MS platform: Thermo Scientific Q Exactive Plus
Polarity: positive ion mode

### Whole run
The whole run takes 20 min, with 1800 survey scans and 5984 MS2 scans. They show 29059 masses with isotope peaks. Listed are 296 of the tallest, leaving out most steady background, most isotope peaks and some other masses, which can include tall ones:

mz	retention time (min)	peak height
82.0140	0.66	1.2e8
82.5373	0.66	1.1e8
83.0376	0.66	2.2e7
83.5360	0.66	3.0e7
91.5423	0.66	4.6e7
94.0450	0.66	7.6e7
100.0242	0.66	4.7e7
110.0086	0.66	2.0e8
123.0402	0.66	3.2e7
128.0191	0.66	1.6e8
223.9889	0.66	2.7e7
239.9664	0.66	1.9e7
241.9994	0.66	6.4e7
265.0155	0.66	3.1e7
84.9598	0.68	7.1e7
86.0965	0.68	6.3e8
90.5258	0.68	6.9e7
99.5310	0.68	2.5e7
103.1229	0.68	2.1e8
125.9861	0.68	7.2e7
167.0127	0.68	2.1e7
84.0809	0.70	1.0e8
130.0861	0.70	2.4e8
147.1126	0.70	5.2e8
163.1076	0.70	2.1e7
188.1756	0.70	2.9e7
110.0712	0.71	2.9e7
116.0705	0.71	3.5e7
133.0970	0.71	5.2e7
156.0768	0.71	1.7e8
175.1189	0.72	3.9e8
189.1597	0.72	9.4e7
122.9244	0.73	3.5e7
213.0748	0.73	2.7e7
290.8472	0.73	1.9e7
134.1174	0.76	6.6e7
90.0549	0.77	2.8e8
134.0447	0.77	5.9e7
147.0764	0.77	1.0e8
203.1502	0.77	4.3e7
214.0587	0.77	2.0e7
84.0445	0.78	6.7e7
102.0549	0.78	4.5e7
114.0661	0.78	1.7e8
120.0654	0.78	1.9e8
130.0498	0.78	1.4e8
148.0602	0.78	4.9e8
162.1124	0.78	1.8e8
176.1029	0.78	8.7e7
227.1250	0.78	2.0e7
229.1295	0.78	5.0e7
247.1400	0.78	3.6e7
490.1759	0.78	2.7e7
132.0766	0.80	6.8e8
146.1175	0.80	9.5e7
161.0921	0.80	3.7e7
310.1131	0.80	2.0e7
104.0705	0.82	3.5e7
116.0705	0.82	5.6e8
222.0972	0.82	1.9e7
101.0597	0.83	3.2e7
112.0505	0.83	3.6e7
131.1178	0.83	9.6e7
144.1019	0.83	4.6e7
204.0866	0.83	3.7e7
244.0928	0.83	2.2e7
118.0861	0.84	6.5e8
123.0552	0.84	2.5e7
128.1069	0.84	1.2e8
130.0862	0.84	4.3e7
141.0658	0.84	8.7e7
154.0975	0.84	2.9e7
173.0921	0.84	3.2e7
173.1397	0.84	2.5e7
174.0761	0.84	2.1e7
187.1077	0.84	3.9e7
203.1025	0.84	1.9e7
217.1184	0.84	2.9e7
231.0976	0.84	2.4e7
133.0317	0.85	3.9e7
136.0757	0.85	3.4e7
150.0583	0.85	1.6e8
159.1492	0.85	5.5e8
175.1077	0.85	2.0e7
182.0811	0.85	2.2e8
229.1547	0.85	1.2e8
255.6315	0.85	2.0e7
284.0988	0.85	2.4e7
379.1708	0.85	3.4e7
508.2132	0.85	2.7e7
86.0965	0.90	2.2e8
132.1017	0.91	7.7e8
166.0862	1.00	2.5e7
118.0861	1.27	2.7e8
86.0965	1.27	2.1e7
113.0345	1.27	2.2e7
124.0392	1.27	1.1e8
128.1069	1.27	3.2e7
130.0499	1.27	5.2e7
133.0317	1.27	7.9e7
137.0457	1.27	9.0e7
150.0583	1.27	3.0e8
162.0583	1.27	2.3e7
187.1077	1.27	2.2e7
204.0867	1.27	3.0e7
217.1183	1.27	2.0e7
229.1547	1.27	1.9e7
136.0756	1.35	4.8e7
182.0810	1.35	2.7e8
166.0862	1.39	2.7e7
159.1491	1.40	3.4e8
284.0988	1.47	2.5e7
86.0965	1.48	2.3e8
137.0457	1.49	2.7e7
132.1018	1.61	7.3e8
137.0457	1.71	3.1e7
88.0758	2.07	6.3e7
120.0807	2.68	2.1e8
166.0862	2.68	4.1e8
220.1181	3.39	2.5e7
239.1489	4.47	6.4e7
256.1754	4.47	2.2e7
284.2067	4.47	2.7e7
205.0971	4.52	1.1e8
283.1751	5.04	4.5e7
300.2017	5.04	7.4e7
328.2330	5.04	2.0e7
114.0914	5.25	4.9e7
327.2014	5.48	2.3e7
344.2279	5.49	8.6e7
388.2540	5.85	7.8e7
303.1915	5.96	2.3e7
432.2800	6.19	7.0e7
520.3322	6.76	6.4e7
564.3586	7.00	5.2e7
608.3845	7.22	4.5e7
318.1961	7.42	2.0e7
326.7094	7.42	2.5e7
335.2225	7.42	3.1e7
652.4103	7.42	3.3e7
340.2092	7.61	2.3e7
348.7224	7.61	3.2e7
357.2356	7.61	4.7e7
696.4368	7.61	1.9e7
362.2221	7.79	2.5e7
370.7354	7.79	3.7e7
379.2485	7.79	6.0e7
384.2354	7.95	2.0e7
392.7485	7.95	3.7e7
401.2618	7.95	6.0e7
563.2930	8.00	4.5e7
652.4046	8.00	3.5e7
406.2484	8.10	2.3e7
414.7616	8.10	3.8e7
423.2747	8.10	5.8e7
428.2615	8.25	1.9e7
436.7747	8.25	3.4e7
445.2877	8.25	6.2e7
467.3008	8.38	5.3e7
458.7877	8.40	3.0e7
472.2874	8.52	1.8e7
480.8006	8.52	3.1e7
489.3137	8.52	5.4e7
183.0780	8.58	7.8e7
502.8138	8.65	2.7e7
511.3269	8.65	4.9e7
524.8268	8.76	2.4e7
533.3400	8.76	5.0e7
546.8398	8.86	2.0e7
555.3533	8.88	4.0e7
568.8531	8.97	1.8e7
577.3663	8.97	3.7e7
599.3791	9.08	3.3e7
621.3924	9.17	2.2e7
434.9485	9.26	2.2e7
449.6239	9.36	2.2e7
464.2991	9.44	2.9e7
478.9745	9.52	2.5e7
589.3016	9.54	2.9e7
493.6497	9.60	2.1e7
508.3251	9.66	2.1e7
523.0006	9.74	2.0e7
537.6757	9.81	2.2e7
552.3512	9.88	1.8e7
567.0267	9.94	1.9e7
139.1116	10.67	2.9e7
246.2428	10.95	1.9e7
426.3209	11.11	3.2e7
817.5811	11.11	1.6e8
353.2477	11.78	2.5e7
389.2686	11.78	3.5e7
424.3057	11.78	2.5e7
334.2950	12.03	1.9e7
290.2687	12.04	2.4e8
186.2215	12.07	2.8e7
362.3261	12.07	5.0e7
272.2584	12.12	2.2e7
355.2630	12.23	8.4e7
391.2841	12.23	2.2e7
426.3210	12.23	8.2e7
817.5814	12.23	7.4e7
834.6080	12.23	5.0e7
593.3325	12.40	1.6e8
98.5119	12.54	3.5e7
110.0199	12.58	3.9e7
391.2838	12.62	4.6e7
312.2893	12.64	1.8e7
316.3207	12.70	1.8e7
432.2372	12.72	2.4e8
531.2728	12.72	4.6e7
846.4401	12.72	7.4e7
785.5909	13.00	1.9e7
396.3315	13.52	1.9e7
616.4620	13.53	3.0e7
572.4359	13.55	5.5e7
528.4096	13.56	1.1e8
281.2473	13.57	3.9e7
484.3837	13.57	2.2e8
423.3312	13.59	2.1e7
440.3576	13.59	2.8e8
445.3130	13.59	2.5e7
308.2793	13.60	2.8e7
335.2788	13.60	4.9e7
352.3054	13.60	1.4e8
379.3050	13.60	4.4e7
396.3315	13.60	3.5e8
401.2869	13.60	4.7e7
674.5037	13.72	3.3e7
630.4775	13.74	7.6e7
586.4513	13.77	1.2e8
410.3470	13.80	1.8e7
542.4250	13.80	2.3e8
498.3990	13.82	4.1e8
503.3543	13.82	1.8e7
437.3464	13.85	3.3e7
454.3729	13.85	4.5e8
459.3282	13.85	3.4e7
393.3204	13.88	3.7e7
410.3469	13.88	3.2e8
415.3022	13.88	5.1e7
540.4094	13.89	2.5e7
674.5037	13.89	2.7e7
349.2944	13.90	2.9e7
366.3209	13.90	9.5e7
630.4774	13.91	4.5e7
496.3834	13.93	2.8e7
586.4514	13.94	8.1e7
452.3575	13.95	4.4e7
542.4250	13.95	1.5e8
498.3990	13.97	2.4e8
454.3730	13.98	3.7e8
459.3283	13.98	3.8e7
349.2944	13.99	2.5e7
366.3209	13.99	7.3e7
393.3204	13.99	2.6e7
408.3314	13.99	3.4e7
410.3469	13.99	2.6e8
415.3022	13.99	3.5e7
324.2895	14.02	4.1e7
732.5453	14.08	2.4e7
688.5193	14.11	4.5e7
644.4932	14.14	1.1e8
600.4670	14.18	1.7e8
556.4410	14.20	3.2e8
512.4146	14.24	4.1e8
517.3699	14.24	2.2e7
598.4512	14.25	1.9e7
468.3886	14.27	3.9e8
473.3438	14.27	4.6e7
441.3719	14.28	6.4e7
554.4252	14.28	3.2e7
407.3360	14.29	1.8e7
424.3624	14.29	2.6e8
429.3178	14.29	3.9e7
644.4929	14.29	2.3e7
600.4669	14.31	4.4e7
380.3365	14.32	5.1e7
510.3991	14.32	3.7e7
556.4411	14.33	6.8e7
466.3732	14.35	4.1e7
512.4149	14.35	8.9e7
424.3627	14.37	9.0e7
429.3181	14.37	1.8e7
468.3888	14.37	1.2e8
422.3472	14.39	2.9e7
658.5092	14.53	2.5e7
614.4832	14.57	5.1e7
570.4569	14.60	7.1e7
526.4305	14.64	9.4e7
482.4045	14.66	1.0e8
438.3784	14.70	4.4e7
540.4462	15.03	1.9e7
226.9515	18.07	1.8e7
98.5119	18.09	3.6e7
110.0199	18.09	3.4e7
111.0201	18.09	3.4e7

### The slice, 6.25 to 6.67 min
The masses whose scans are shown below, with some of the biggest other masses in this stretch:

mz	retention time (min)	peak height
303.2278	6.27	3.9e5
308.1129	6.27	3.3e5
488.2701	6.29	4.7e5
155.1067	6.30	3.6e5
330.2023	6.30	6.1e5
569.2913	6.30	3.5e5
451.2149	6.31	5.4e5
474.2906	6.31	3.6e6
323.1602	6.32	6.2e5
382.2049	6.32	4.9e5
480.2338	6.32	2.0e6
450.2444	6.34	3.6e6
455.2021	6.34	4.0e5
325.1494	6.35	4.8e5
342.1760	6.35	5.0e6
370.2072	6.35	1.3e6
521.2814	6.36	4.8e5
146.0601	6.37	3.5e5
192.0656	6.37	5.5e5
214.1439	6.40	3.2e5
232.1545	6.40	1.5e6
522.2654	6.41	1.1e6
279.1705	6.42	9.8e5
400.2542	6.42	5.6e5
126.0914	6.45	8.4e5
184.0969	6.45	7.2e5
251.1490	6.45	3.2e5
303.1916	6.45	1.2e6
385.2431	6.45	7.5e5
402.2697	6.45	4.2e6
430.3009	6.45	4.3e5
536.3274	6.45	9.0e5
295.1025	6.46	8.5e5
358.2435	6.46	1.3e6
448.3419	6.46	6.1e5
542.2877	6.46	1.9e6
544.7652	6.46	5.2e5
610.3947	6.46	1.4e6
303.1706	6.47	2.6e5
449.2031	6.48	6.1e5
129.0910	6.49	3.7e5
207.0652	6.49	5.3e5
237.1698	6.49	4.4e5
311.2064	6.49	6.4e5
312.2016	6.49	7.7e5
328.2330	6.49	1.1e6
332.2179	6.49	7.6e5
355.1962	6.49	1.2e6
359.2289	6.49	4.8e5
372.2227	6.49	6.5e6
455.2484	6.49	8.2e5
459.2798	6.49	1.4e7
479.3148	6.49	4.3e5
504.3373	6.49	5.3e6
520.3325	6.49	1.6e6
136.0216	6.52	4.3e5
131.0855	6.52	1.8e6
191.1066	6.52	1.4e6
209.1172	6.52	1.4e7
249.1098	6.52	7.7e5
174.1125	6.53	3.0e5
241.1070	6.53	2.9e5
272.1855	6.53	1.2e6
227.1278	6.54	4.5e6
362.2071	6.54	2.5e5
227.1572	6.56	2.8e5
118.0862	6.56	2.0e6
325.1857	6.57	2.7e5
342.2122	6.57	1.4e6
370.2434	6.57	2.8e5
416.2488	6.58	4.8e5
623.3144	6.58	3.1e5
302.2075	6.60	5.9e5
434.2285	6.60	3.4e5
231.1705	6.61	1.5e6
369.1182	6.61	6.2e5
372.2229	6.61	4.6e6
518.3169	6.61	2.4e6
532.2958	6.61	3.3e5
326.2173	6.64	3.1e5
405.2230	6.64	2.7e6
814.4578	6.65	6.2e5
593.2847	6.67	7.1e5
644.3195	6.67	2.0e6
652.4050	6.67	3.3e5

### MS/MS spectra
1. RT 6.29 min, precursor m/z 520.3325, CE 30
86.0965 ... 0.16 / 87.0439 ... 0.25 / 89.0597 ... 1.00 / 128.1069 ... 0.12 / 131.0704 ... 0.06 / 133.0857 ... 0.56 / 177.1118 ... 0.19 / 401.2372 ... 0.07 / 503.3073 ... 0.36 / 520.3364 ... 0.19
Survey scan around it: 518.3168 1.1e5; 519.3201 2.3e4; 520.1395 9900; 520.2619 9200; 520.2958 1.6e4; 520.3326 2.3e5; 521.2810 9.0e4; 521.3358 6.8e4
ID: Ion formula C22H50NO12+; adduct and structure open.
Fragment ions:
- 520.3364 precursor
- 503.3073 C22H47O12+
- 401.2372 C17H37O10+
- 177.1118 C8H17O4+
- 131.0704 C6H11O3+
- 89.0597 C4H9O2+
- 87.0439 C4H7O2+

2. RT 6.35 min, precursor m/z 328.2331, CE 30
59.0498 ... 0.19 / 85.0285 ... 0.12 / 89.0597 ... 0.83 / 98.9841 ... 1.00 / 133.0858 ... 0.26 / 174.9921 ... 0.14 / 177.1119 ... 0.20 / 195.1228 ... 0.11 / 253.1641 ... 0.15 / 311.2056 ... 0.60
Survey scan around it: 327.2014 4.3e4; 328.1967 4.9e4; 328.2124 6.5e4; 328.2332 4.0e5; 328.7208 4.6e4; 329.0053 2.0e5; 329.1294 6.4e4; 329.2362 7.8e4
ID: Likely formula C14H30O7 ([M+NH4]+, ion C14H34NO7+).
Fragment ions:
- 311.2056 C14H31O7+
- 253.1641 C11H25O6+
- 195.1228 C8H19O5+
- 177.1119 C8H17O4+
- 89.0597 C4H9O2+
- 85.0285 C4H5O2+
- 59.0498 C3H7O+
Possible structures for C14H30O7 [M+NH4]+ (probability):
- OCCCOCCOCCOCCOCCOCCCO 8%
- COCCOCCOCCOCCOCCOCCOC 8%
- OCCCOCCCOCCOCCOCCOCCO (in silico) 4%
- CC(O)COC(C)COCCOCCOCCOCCO (in silico) 3%
- other 77%

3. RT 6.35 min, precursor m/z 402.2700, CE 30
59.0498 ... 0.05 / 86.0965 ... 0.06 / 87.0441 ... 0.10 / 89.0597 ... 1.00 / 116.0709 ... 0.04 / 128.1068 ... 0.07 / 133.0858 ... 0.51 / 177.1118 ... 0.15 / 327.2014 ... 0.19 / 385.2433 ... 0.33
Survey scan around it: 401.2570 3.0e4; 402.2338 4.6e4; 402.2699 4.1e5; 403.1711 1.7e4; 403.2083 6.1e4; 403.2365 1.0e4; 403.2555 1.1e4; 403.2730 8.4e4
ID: Likely formula C17H36O9 ([M+NH4]+, ion C17H40NO9+). Likely class: Organooxygen compounds.
Fragment ions:
- 385.2433 C17H37O9+
- 327.2014 C14H31O8+
- 177.1118 C8H17O4+
- 89.0597 C4H9O2+
- 87.0441 C4H7O2+
- 59.0498 C3H7O+
Possible structures for C17H36O9 [M+NH4]+ (probability):
- COCCOCCOCCOCCOCCOCCOCCOCCO 23%
- OCCOCCOCCOCCCOCCOCCOCCOCCO (in silico) 6%
- OCCOCCOCCCOCCOCCOCCOCCOCCO (in silico) 3%
- other 68%

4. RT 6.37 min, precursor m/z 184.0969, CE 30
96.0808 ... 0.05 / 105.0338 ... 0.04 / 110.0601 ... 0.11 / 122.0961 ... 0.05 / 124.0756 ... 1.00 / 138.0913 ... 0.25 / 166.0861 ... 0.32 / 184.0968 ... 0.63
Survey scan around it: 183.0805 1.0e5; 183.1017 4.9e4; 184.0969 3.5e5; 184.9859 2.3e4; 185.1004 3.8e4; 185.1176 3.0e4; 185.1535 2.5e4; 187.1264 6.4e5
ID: Likely formula C9H13NO3 ([M+H]+, ion C9H14NO3+).
Fragment ions:
- 184.0968 precursor
- 166.0861 C9H12NO2+
- 138.0913 C8H12NO+
- 124.0756 C7H10NO+
- 122.0961 C8H12N+
- 110.0601 C6H8NO+
- 96.0808 C6H10N+
Possible structures for C9H13NO3 [M+H]+ (probability):
- CC1(C)OC(=O)C2C(=O)NCCC21 7%
- O=C(O)CC12CCCN1C(=O)CC2 (in silico) 4%
- other 89%

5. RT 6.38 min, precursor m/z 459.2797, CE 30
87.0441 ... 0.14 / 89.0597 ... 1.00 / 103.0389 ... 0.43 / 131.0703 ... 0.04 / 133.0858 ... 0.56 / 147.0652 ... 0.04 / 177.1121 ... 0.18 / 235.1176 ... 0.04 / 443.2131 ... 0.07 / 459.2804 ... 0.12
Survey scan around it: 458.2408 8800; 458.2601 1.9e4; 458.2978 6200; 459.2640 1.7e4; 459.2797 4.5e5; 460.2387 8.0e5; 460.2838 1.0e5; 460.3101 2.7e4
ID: Ion formula C20H43O11+; adduct and structure open.
Fragment ions:
- 459.2804 precursor
- 177.1121 C8H17O4+
- 103.0389 C4H7O3+
- 89.0597 C4H9O2+
- 87.0441 C4H7O2+

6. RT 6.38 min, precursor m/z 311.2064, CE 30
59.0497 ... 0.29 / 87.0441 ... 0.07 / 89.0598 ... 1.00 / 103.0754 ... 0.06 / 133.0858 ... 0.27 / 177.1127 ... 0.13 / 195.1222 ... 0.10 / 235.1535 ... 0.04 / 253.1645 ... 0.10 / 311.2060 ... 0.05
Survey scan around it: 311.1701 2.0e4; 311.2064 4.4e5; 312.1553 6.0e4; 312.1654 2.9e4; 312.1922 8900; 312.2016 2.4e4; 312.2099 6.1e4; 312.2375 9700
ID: Comes out with scan 2, and the two masses fit one molecule, C14H30O7, as [M+NH4]+ there and [M+H]+ here. That would make the ion C14H31O7+.
Fragment ions:
- 311.2060 precursor
- 253.1645 C11H25O6+
- 235.1535 C11H23O5+
- 195.1222 C8H19O5+
- 177.1127 C8H17O4+
- 103.0754 C5H11O2+
- 89.0598 C4H9O2+
- 87.0441 C4H7O2+
- 59.0497 C3H7O+
Possible structures for C14H30O7 [M+H]+ (probability):
- CC(O)COC(C)COCCOCCOCCOCCO (in silico) 8%
- CC(CO)OCC(C)OCCOCCOCCOCCO (in silico) 7%
- CC(O)COCCOCCOCCOCCOCC(C)O (in silico) 3%
- other 82%

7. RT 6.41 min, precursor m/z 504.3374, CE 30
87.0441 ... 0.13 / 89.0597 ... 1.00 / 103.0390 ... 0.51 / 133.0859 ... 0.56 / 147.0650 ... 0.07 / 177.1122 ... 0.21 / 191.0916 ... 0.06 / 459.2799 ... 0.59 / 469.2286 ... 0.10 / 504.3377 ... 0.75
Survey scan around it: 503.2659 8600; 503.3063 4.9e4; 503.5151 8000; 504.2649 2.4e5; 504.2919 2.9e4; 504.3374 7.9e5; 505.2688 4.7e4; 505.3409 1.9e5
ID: Likely formula C22H46O11 ([M+NH4]+, ion C22H50NO11+).
Fragment ions:
- 504.3377 precursor
- 459.2799 C20H43O11+
- 191.0916 C8H15O5+
- 177.1122 C8H17O4+
- 147.0650 C6H11O4+
- 103.0390 C4H7O3+
- 89.0597 C4H9O2+
- 87.0441 C4H7O2+

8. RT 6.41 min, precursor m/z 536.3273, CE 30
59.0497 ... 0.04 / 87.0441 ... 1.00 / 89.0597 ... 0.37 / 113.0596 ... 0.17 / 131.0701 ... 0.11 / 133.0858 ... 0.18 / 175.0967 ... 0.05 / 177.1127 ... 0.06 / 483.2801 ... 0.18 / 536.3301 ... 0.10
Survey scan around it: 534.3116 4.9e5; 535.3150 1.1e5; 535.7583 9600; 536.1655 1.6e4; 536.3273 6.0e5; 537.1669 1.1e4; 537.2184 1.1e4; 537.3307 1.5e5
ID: Likely formula C22H46O13 ([M+NH4]+, ion C22H50NO13+).
Fragment ions:
- 536.3301 precursor
- 483.2801 C22H43O11+
- 177.1127 C8H17O4+
- 175.0967 C8H15O4+
- 131.0701 C6H11O3+
- 113.0596 C6H9O2+
- 89.0597 C4H9O2+
- 87.0441 C4H7O2+
- 59.0497 C3H7O+

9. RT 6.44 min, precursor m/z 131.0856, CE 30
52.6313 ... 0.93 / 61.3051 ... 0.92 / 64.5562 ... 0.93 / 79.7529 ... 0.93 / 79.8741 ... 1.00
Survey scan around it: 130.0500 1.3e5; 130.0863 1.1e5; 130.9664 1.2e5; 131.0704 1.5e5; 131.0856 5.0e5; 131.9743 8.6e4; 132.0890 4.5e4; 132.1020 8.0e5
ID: Ion formula C10H11+; adduct and structure open. May be an in-source fragment. Much of the strong signal is not assigned to this ion.

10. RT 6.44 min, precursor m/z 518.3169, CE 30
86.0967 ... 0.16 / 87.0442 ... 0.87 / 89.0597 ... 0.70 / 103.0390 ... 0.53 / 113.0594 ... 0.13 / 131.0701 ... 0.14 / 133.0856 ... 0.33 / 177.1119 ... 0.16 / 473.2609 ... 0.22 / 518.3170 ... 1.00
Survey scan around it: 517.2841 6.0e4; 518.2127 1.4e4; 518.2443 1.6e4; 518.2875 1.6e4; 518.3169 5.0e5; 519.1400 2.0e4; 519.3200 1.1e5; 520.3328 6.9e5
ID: Likely formula C22H44O12 ([M+NH4]+, ion C22H48NO12+). Likely class: Carboxylic acids and derivatives.
Fragment ions:
- 518.3170 precursor
- 473.2609 C20H41O12+
- 177.1119 C8H17O4+
- 131.0701 C6H11O3+
- 113.0594 C6H9O2+
- 103.0390 C4H7O3+
- 89.0597 C4H9O2+
- 87.0442 C4H7O2+
Possible structures for C22H44O12 [M+NH4]+ (probability):
- CCOC(=O)COCCOCCOCCOCCOCCOCCOCCOCCOCCO (in silico) 20%
- COC(=O)CCOCCOCCOCCOCCOCCOCCOCCOCCOCCO 3%
- other 77%

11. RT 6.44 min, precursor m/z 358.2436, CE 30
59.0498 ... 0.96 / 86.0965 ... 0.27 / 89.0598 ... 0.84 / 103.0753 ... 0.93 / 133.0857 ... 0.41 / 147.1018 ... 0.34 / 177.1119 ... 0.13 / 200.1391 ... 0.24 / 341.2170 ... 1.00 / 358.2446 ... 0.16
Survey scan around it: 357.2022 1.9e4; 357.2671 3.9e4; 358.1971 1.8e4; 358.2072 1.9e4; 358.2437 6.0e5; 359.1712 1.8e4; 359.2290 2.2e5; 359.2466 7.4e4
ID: Ion formula C15H36NO8+; adduct and structure open. Likely class: Organooxygen compounds.
Fragment ions:
- 358.2446 precursor
- 341.2170 C15H33O8+
- 177.1119 C8H17O4+
- 147.1018 C7H15O3+
- 103.0753 C5H11O2+
- 89.0598 C4H9O2+
- 59.0498 C3H7O+

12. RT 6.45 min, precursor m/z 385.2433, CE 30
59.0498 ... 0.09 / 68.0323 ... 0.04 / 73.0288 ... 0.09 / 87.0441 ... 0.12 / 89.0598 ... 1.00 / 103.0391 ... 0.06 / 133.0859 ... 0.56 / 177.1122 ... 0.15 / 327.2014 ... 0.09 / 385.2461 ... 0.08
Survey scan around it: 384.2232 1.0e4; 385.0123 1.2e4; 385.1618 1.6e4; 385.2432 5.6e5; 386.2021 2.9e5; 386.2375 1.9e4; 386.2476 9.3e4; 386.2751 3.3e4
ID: Appears at about the same time as scan 3, and the two masses fit one molecule, C17H36O9, as [M+NH4]+ there and [M+H]+ here. The ion is then C17H37O9+.
Fragment ions:
- 385.2461 precursor
- 327.2014 C14H31O8+
- 177.1122 C8H17O4+
- 103.0391 C4H7O3+
- 89.0598 C4H9O2+
- 87.0441 C4H7O2+
- 73.0288 C3H5O2+
- 59.0498 C3H7O+
Possible structures for C17H36O9 [M+H]+ (probability):
- COCCOCCOCCOCCOCCOCCOCCOCCO 15%
- CC(CO)OCCOCCOCCOCCOCCOCCOCCO (in silico) 8%
- CC(O)COCCOCCOCCOCCOCCOCCOCCO 5%
- OCCCOCCOCCOCCOCCOCCOCCOCCO (in silico) 3%
- other 69%

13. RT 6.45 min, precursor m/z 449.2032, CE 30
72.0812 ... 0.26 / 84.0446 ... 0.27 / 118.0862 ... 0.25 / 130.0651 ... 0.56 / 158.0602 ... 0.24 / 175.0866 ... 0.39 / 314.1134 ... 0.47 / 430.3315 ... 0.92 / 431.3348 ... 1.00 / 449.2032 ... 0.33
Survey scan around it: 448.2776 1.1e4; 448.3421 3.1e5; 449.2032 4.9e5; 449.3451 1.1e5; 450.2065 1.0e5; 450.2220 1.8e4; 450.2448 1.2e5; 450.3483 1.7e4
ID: Tentative composition C21H29N4O7+.
Fragment ions:
- 449.2032 precursor
- 314.1134 C16H16N3O4+
- 175.0866 C10H11N2O+
- 158.0602 C10H8NO+
- 130.0651 C9H8N+
- 118.0862 C5H12NO2+
- 84.0446 C4H6NO+
- 72.0812 C4H10N+

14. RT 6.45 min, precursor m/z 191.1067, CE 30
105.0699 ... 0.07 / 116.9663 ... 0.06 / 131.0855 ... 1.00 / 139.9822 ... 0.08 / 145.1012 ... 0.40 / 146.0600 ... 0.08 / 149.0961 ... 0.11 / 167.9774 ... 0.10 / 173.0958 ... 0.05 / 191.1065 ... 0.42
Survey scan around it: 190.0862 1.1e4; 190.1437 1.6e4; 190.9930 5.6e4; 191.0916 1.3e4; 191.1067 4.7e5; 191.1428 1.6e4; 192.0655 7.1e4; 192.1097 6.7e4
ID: Ion formula C12H15O2+; adduct and structure open. May be an in-source fragment.
Fragment ions:
- 191.1065 precursor
- 173.0958 C12H13O+
- 149.0961 C10H13O+
- 145.1012 C11H13+
- 131.0855 C10H11+
- 105.0699 C8H9+

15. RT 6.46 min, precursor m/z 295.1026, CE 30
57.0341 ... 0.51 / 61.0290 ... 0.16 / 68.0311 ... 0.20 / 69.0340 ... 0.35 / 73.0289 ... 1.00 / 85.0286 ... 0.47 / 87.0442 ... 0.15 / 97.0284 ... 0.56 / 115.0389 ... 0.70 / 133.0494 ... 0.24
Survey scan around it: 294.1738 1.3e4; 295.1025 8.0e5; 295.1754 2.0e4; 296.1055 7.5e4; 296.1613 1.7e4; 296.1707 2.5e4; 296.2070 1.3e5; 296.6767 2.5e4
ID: Ion formula C11H19O9+; adduct and structure open.
Fragment ions:
- 133.0494 C5H9O4+
- 115.0389 C5H7O3+
- 97.0284 C5H5O2+
- 87.0442 C4H7O2+
- 85.0286 C4H5O2+
- 73.0289 C3H5O2+
- 69.0340 C4H5O+
- 61.0290 C2H5O2+
- 57.0341 C3H5O+
Possible structures for C11H20O10 [M+H-H2O]+ (probability):
- Vicianose, OC1COC(OCC2OC(O)C(O)C(O)C2O)C(O)C1O 15%
- O=CC(O)C(O)C(O)COC1OC(CO)C(O)C(O)C1O 3%
- other 82%

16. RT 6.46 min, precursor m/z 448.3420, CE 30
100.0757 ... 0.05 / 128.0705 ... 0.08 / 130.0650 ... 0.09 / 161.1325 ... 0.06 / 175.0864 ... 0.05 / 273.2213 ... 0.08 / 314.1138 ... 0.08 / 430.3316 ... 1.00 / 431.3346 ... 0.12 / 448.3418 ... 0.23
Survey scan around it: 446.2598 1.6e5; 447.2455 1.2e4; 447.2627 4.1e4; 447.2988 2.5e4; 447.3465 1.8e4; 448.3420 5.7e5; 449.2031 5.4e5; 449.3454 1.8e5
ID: Ion formula C27H46NO4+; adduct and structure open.
Fragment ions:
- 448.3418 precursor
- 430.3316 C27H44NO3+
- 273.2213 C19H29O+
- 161.1325 C12H17+
- 130.0650 C9H8N+
- 128.0705 C6H10NO2+
- 100.0757 C5H10NO+

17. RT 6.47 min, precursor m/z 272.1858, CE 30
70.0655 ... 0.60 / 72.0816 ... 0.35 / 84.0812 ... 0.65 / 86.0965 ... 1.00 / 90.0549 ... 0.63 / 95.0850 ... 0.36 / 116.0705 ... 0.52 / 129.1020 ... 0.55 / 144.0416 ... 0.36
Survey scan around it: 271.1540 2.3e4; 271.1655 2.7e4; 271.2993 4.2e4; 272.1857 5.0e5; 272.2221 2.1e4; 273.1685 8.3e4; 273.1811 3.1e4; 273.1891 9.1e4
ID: Tentative composition C14H26NO4+. This scan alone may not settle the call.
Fragment ions:
- 116.0705 C5H10NO2+
- 95.0850 C7H11+
- 90.0549 C3H8NO2+
- 86.0965 C5H12N+
- 84.0812 C5H10N+
- 72.0816 C4H10N+
- 70.0655 C4H8N+

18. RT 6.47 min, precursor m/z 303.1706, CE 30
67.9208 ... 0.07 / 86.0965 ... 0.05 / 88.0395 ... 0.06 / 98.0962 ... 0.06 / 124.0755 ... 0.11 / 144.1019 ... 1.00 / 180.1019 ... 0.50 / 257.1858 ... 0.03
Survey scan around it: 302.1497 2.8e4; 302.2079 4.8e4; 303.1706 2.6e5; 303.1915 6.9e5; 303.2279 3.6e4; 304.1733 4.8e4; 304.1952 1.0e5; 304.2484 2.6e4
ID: Tentative composition C17H23N2O3+. The spectrum may be mixed.
Fragment ions:
- 180.1019 C10H14NO2+
- 144.1019 C7H14NO2+
- 124.0755 C7H10NO+
- 98.0962 C6H12N+
- 88.0395 C3H6NO2+
- 86.0965 C5H12N+

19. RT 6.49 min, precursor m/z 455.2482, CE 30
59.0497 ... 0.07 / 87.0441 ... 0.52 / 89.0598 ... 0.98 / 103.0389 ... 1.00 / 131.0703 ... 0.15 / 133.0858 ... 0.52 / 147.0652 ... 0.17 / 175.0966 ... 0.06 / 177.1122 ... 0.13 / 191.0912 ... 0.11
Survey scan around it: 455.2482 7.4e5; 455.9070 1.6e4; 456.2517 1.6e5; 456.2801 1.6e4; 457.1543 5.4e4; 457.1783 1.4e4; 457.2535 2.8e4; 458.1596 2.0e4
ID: Ion formula C20H39O11+; adduct and structure open.
Fragment ions:
- 191.0912 C8H15O5+
- 177.1122 C8H17O4+
- 175.0966 C8H15O4+
- 147.0652 C6H11O4+
- 131.0703 C6H11O3+
- 103.0389 C4H7O3+
- 89.0598 C4H9O2+
- 87.0441 C4H7O2+
- 59.0497 C3H7O+
Possible structures for C20H38O11 [M+H]+ (probability):
- O=C1COCCOCCOCCOCCOCCOCCOCCOCCOCCO1 (in silico) 13%
- COC(=O)CCOCCOCCOCCOCCOCCOCCOCCC(=O)OC 9%
- other 78%

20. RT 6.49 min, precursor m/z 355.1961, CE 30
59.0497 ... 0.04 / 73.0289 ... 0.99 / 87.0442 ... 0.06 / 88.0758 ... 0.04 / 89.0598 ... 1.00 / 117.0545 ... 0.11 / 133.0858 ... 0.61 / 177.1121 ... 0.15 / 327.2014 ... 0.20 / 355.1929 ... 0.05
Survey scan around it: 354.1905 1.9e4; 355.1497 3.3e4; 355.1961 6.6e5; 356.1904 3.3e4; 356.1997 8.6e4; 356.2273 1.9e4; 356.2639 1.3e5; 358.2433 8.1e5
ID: Likely formula C15H30O9 ([M+H]+, ion C15H31O9+).
Fragment ions:
- 355.1929 precursor
- 327.2014 C14H31O8+
- 177.1121 C8H17O4+
- 117.0545 C5H9O3+
- 89.0598 C4H9O2+
- 87.0442 C4H7O2+
- 73.0289 C3H5O2+
- 59.0497 C3H7O+
Possible structures for C15H30O9 [M+H]+ (probability):
- O=COCCOCCOCCOCCOCCOCCOCCO (in silico) 22%
- other 78%

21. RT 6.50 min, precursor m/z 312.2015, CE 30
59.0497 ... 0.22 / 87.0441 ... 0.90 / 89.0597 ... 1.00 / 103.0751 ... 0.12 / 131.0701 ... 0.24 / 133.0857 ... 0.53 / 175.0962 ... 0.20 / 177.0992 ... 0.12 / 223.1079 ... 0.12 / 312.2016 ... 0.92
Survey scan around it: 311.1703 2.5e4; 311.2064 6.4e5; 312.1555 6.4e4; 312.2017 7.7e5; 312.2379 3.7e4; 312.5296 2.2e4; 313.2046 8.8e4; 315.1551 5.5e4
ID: Likely formula C13H26O7 ([M+NH4]+, ion C13H30NO7+).
Fragment ions:
- 312.2016 precursor
- 131.0701 C6H11O3+
- 103.0751 C5H11O2+
- 89.0597 C4H9O2+
- 87.0441 C4H7O2+
- 59.0497 C3H7O+
Possible structures for C13H26O7 [M+NH4]+ (probability):
- COCCOCCOCCOCCOCCC(=O)OC 29%
- OCCOCCOCCOCCOCCOCC1CO1 4%
- COCCOCCOCCOCCOCCOCC=O 4%
- other 63%

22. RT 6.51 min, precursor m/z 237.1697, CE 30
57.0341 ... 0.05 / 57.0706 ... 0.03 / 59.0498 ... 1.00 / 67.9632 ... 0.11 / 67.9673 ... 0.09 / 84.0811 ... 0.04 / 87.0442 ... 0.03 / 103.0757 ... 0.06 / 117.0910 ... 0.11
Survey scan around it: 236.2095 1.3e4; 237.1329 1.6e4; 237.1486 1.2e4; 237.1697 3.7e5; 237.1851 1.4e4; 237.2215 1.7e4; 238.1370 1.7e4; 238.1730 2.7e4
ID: Likely formula C11H24O5 ([M+H]+, ion C11H25O5+). Likely class: Organooxygen compounds.
Fragment ions:
- 117.0910 C6H13O2+
- 103.0757 C5H11O2+
- 59.0498 C3H7O+
- 57.0341 C3H5O+

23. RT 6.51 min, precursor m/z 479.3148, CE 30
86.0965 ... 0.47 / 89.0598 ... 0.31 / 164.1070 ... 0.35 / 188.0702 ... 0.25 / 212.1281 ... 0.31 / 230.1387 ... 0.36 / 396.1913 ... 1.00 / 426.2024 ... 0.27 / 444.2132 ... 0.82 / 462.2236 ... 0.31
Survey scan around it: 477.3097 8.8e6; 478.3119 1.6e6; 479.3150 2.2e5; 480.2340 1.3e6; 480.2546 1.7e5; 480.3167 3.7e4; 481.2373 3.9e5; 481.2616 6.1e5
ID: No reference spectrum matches. No formula scored well. Low-mass fragments fit 164.1070 C10H14NO+, 89.0598 C4H9O2+, 86.0965 C5H12N+. Commonly read as 89.0598 (polyethylene glycol unit), 86.0965 (leucine or isoleucine immonium), though other structures fit.

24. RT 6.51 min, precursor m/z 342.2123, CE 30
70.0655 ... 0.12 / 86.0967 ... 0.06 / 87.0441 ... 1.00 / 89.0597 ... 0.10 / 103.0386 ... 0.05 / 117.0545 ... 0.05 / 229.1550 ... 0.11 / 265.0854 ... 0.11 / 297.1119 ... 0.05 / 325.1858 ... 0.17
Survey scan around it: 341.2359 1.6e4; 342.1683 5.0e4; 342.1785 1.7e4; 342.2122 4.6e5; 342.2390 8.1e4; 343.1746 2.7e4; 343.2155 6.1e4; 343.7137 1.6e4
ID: Likely formula C14H28O8 ([M+NH4]+, ion C14H32NO8+).
Fragment ions:
- 325.1858 C14H29O8+
- 117.0545 C5H9O3+
- 103.0386 C4H7O3+
- 89.0597 C4H9O2+
- 87.0441 C4H7O2+
Possible structures for C14H28O8 [M+NH4]+ (probability):
- COCCOCCOCCOCCOCCOCC(=O)OC 19%
- formylmethyl hexaethylene glycol, O=CCOCCOCCOCCOCCOCCOCCO 4%
- COC(=O)CCOCCOCCOCCOCCOCCO 4%
- other 73%

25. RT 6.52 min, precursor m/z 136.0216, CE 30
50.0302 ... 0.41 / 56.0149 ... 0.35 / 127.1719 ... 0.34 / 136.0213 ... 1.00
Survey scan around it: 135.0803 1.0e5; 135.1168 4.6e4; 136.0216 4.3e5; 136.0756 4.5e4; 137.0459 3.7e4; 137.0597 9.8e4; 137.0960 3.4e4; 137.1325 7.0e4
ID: Tentative composition C7H6NS+. Much of the strong signal is not assigned to this ion.

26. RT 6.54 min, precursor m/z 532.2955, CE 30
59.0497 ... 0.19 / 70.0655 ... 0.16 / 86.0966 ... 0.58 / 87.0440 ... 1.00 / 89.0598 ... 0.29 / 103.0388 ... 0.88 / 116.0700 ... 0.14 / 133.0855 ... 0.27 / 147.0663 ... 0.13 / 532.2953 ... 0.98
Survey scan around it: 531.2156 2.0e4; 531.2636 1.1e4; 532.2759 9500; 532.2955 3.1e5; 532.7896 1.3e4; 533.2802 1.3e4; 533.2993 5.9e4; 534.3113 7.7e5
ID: Ion formula C22H46NO13+; adduct and structure open.
Fragment ions:
- 532.2953 precursor
- 103.0388 C4H7O3+
- 89.0598 C4H9O2+
- 87.0440 C4H7O2+
- 59.0497 C3H7O+

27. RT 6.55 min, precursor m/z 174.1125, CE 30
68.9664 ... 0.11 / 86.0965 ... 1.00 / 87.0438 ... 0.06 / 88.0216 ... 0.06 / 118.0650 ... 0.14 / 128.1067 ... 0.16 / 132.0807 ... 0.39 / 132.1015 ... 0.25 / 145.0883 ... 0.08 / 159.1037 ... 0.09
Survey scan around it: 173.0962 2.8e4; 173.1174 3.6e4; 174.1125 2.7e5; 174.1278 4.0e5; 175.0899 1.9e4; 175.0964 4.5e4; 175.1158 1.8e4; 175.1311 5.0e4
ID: [M+H]+ of C8H15NO3; a weak lead is N-acetyl-l-leucine, CC(=O)NC(CC(C)C)C(=O)O or something close to it. The spectrum may be mixed.
Fragment ions:
- 132.1015 C6H14NO2+
- 128.1067 C7H14NO+
- 87.0438 C4H7O2+
- 86.0965 C5H12N+

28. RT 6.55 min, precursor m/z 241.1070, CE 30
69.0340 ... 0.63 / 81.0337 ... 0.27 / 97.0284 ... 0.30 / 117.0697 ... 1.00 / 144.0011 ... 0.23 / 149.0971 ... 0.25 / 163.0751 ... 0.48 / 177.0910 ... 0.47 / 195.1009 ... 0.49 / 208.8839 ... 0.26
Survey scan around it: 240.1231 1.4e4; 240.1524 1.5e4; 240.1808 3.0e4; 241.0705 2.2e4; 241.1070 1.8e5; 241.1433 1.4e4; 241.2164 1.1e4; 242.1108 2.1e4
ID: Tentative composition C12H17O5+.
Fragment ions:
- 195.1009 C11H15O3+
- 177.0910 C11H13O2+
- 163.0751 C10H11O2+
- 149.0971 C10H13O+
- 117.0697 C9H9+
- 97.0284 C5H5O2+
- 81.0337 C5H5O+
- 69.0340 C4H5O+

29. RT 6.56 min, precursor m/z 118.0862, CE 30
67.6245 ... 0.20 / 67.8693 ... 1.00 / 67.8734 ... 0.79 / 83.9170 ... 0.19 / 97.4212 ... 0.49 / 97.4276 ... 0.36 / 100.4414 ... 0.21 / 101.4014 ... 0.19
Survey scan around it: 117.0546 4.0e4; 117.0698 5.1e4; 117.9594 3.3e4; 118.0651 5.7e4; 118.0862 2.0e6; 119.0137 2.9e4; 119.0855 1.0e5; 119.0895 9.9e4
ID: Tentative composition C5H12NO2+. This scan alone may not settle the call. Much of the strong signal is not assigned to this ion.

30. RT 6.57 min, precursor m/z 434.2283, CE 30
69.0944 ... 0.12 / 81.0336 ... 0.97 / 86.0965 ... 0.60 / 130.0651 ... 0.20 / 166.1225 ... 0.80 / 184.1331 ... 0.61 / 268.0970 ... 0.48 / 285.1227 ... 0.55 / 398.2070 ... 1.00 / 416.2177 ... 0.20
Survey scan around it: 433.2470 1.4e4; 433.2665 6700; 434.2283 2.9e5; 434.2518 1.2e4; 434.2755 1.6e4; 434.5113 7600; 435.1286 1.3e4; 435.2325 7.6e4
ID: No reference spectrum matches. Tentative formulas, best first: C22H32N3O6+, score 0.61. If right, neutral C22H31N3O6, [M+H]+. Assuming C22H32N3O6+: assigned ions: 416.2177 C22H30N3O5+, 398.2070 C22H28N3O4+, 285.1227 C16H17N2O3+, 184.1331 C10H18NO2+, 166.1225 C10H16NO+, 130.0651 C9H8N+, 86.0965 C5H12N+, 81.0336 C5H5O+. Losses from the precursor: H2O to 416.2177, 2 H2O to 398.2070.

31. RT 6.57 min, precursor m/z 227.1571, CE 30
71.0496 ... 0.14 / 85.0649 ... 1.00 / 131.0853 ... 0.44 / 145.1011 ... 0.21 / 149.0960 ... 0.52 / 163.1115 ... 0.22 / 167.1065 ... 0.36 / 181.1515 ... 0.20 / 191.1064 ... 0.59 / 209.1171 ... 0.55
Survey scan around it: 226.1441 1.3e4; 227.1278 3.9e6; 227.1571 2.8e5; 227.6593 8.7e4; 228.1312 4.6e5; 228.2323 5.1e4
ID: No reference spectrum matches. No formula scored well. The spectrum may be mixed.

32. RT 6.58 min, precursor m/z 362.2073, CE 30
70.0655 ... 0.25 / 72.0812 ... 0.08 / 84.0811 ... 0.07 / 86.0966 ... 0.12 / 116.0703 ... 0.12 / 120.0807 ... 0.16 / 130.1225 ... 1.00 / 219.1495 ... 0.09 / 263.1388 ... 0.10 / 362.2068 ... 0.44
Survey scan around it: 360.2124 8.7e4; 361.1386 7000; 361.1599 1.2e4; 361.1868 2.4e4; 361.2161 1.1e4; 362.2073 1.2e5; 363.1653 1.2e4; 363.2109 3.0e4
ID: Likely formula C19H27N3O4 ([M+H]+, ion C19H28N3O4+).
Fragment ions:
- 362.2068 precursor
- 263.1388 C14H19N2O3+
- 219.1495 C13H19N2O+
- 130.1225 C7H16NO+
- 120.0807 C8H10N+
- 116.0703 C5H10NO2+
- 86.0966 C5H12N+
- 84.0811 C5H10N+
- 72.0812 C4H10N+
- 70.0655 C4H8N+

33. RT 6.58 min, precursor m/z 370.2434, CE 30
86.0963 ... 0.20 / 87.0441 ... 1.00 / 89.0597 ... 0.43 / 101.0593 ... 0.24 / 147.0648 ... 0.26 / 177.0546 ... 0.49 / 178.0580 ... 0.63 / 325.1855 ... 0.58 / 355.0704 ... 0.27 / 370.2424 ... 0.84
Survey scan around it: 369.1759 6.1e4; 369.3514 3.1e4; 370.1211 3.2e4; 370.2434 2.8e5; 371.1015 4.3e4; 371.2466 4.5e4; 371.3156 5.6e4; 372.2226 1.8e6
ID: Tentative composition C16H36NO8+. The call may need more than this one scan.
Fragment ions:
- 370.2424 precursor
- 325.1855 C14H29O8+
- 177.0546 C10H9O3+
- 147.0648 C6H11O4+
- 101.0593 C5H9O2+
- 89.0597 C4H9O2+
- 87.0441 C4H7O2+

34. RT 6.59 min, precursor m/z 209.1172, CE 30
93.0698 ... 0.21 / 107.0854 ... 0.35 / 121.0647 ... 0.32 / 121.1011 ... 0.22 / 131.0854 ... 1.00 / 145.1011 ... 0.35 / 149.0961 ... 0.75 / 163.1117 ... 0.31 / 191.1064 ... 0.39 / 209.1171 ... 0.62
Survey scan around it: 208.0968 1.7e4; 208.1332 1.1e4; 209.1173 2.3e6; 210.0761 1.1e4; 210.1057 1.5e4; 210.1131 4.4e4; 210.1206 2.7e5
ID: Ion formula C12H17O3+; adduct and structure open.
Fragment ions:
- 209.1171 precursor
- 191.1064 C12H15O2+
- 163.1117 C11H15O+
- 149.0961 C10H13O+
- 145.1011 C11H13+
- 131.0854 C10H11+
- 121.1011 C9H13+
- 121.0647 C8H9O+
- 107.0854 C8H11+
- 93.0698 C7H9+

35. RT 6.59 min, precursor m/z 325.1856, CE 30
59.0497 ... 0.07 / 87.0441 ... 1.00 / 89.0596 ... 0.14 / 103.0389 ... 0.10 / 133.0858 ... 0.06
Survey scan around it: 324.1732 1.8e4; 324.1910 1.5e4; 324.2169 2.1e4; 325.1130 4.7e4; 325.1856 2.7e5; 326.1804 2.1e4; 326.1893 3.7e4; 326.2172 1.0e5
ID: Appears at about the same time as scan 24, and together they fit one molecule, C14H28O8, as [M+NH4]+ there and [M+H]+ here. So this ion is probably C14H29O8+.
Fragment ions:
- 103.0389 C4H7O3+
- 89.0596 C4H9O2+
- 87.0441 C4H7O2+
- 59.0497 C3H7O+
Possible structures for C14H28O8 [M+H]+ (probability):
- formylmethyl hexaethylene glycol, O=CCOCCOCCOCCOCCOCCOCCO 18%
- CCOC(=O)COCCOCCOCCOCCOCCO 4%
- other 78%

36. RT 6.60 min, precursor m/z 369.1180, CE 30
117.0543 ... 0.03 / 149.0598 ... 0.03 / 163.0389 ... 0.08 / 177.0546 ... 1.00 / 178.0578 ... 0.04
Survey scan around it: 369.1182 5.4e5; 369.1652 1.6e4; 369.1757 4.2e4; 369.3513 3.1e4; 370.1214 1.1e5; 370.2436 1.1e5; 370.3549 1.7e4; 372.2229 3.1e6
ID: [M+H]+, C17H20O9, C1C(OC(=O)C=Cc2ccc(O)c(O)c2)C(O)C(O)CC1(O)C(=O)OC, Methyl chlorogenate [level 2].
Fragment ions:
- 177.0546 C10H9O3+
- 163.0389 C9H7O3+ caffeoyl acylium
- 149.0598 C9H9O2+

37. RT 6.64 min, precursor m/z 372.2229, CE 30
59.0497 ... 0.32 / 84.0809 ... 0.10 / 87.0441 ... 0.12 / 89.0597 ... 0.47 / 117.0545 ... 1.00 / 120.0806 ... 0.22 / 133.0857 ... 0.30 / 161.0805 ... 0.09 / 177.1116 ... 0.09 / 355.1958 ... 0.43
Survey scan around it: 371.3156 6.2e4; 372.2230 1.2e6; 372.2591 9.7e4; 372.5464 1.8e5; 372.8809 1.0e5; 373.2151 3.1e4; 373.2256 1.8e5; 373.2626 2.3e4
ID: Ion formula C15H34NO9+; adduct and structure open.
Fragment ions:
- 355.1958 C15H31O9+
- 177.1116 C8H17O4+
- 161.0805 C7H13O4+
- 117.0545 C5H9O3+
- 89.0597 C4H9O2+
- 87.0441 C4H7O2+
- 59.0497 C3H7O+

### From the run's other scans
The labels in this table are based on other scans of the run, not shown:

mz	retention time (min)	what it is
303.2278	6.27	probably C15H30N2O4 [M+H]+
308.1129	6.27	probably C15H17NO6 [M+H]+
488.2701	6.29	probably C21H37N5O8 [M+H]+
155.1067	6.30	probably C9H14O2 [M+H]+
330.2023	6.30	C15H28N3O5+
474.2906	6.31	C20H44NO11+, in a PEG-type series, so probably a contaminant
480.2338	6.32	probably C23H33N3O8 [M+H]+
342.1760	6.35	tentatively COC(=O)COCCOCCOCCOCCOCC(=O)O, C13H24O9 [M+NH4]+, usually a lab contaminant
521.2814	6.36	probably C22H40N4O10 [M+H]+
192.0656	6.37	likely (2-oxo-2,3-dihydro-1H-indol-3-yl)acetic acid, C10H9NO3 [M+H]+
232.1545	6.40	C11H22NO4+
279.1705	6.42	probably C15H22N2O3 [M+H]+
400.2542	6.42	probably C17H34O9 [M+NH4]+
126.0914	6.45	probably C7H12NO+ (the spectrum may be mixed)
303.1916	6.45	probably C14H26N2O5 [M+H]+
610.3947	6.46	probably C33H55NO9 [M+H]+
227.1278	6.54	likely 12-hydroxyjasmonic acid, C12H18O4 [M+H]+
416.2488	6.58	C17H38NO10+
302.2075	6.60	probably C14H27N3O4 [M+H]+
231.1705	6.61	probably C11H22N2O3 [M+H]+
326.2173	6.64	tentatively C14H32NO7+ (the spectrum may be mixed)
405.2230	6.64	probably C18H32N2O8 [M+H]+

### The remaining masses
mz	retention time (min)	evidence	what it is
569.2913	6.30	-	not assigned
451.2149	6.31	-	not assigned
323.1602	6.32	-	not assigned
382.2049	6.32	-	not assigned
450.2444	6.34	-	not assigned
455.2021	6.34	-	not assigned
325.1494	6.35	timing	probably [M+H]+ of the molecule that gives 342.1760 (tentatively COC(=O)COCCOCCOCCOCCOCC(=O)O), usually a lab contaminant
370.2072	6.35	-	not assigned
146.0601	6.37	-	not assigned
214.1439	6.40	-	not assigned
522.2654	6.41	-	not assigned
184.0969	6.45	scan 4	probably C9H13NO3 [M+H]+
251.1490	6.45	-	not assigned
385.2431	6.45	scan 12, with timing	probably [M+H]+ of the molecule that gives 402.2697 (C17H36O9), in a PEG-type series, so probably a contaminant
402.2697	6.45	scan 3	probably C17H36O9 [M+NH4]+, in a PEG-type series, so probably a contaminant
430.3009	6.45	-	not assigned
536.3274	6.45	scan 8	probably C22H46O13 [M+NH4]+
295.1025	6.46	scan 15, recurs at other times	C11H19O9+ (perhaps background, or a peak's tail)
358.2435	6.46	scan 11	C15H36NO8+
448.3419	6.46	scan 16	C27H46NO4+
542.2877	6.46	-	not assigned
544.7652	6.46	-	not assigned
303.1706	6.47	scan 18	tentatively C17H23N2O3+ (the spectrum may be mixed)
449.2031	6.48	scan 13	tentatively C21H29N4O7+
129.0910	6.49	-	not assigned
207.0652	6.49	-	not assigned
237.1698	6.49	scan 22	probably C11H24O5 [M+H]+
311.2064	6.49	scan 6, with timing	probably [M+H]+ of the molecule that gives 328.2330 (C14H30O7)
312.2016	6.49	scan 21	probably C13H26O7 [M+NH4]+
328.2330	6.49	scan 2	probably C14H30O7 [M+NH4]+
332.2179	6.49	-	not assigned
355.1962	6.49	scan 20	probably C15H30O9 [M+H]+
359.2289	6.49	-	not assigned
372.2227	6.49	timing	probably [M+NH4]+ of the molecule that gives 355.1962 (C15H30O9)
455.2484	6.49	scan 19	C20H39O11+
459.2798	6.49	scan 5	C20H43O11+, in a PEG-type series, so probably a contaminant
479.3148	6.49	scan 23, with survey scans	probably an isotope peak of 476.3062
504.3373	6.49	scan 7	probably C22H46O11 [M+NH4]+, in a PEG-type series, so probably a contaminant
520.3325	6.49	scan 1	C22H50NO12+
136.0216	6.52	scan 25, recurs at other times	tentatively C7H6NS+ (the spectrum may be mixed) (perhaps background, or a peak's tail)
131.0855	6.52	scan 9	probably C10H11+ (the spectrum may be mixed)
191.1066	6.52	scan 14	C12H15O2+
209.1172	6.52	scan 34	C12H17O3+
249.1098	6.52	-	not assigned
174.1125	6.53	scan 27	tentatively N-acetyl-l-leucine or an isomer, C8H15NO3 [M+H]+ (the spectrum may be mixed)
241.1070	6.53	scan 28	tentatively C12H17O5+
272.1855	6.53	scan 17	tentatively C14H26NO4+
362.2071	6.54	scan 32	probably C19H27N3O4 [M+H]+
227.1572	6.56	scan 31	not assigned
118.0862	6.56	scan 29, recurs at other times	tentatively C5H12NO2+ (the spectrum may be mixed) (perhaps background, or a peak's tail)
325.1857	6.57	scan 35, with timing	probably [M+H]+ of the molecule that gives 342.2122 (C14H28O8)
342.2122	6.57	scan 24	probably C14H28O8 [M+NH4]+
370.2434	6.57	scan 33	tentatively C16H36NO8+
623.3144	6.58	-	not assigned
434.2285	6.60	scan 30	not assigned
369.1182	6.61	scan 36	putatively Methyl chlorogenate, C17H20O9 [M+H]+
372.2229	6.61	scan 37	C15H34NO9+, in a PEG-type series, so probably a contaminant
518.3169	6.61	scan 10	probably C22H44O12 [M+NH4]+
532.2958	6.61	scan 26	C22H46NO13+
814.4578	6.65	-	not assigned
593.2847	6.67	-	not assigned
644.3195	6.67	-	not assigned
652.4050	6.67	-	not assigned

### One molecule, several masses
- At 6.35 min, 2 masses probably come from one molecule, tentatively COC(=O)COCCOCCOCCOCCOCC(=O)O (C13H24O9), usually a lab contaminant: 342.1760 [M+NH4]+ and 325.1494 [M+H]+.
- At 6.45 min, 2 masses probably come from one molecule, C17H36O9, in a PEG-type series, so probably a contaminant: 402.2697 [M+NH4]+ and 385.2431 [M+H]+.
- At 6.49 min, 2 masses probably come from one molecule, C15H30O9: 355.1962 [M+H]+ and 372.2227 [M+NH4]+.
- At 6.49 min, 2 masses probably come from one molecule, C14H30O7: 328.2330 [M+NH4]+ and 311.2064 [M+H]+.
- At 6.57 min, 2 masses probably come from one molecule, C14H28O8: 342.2122 [M+NH4]+ and 325.1857 [M+H]+.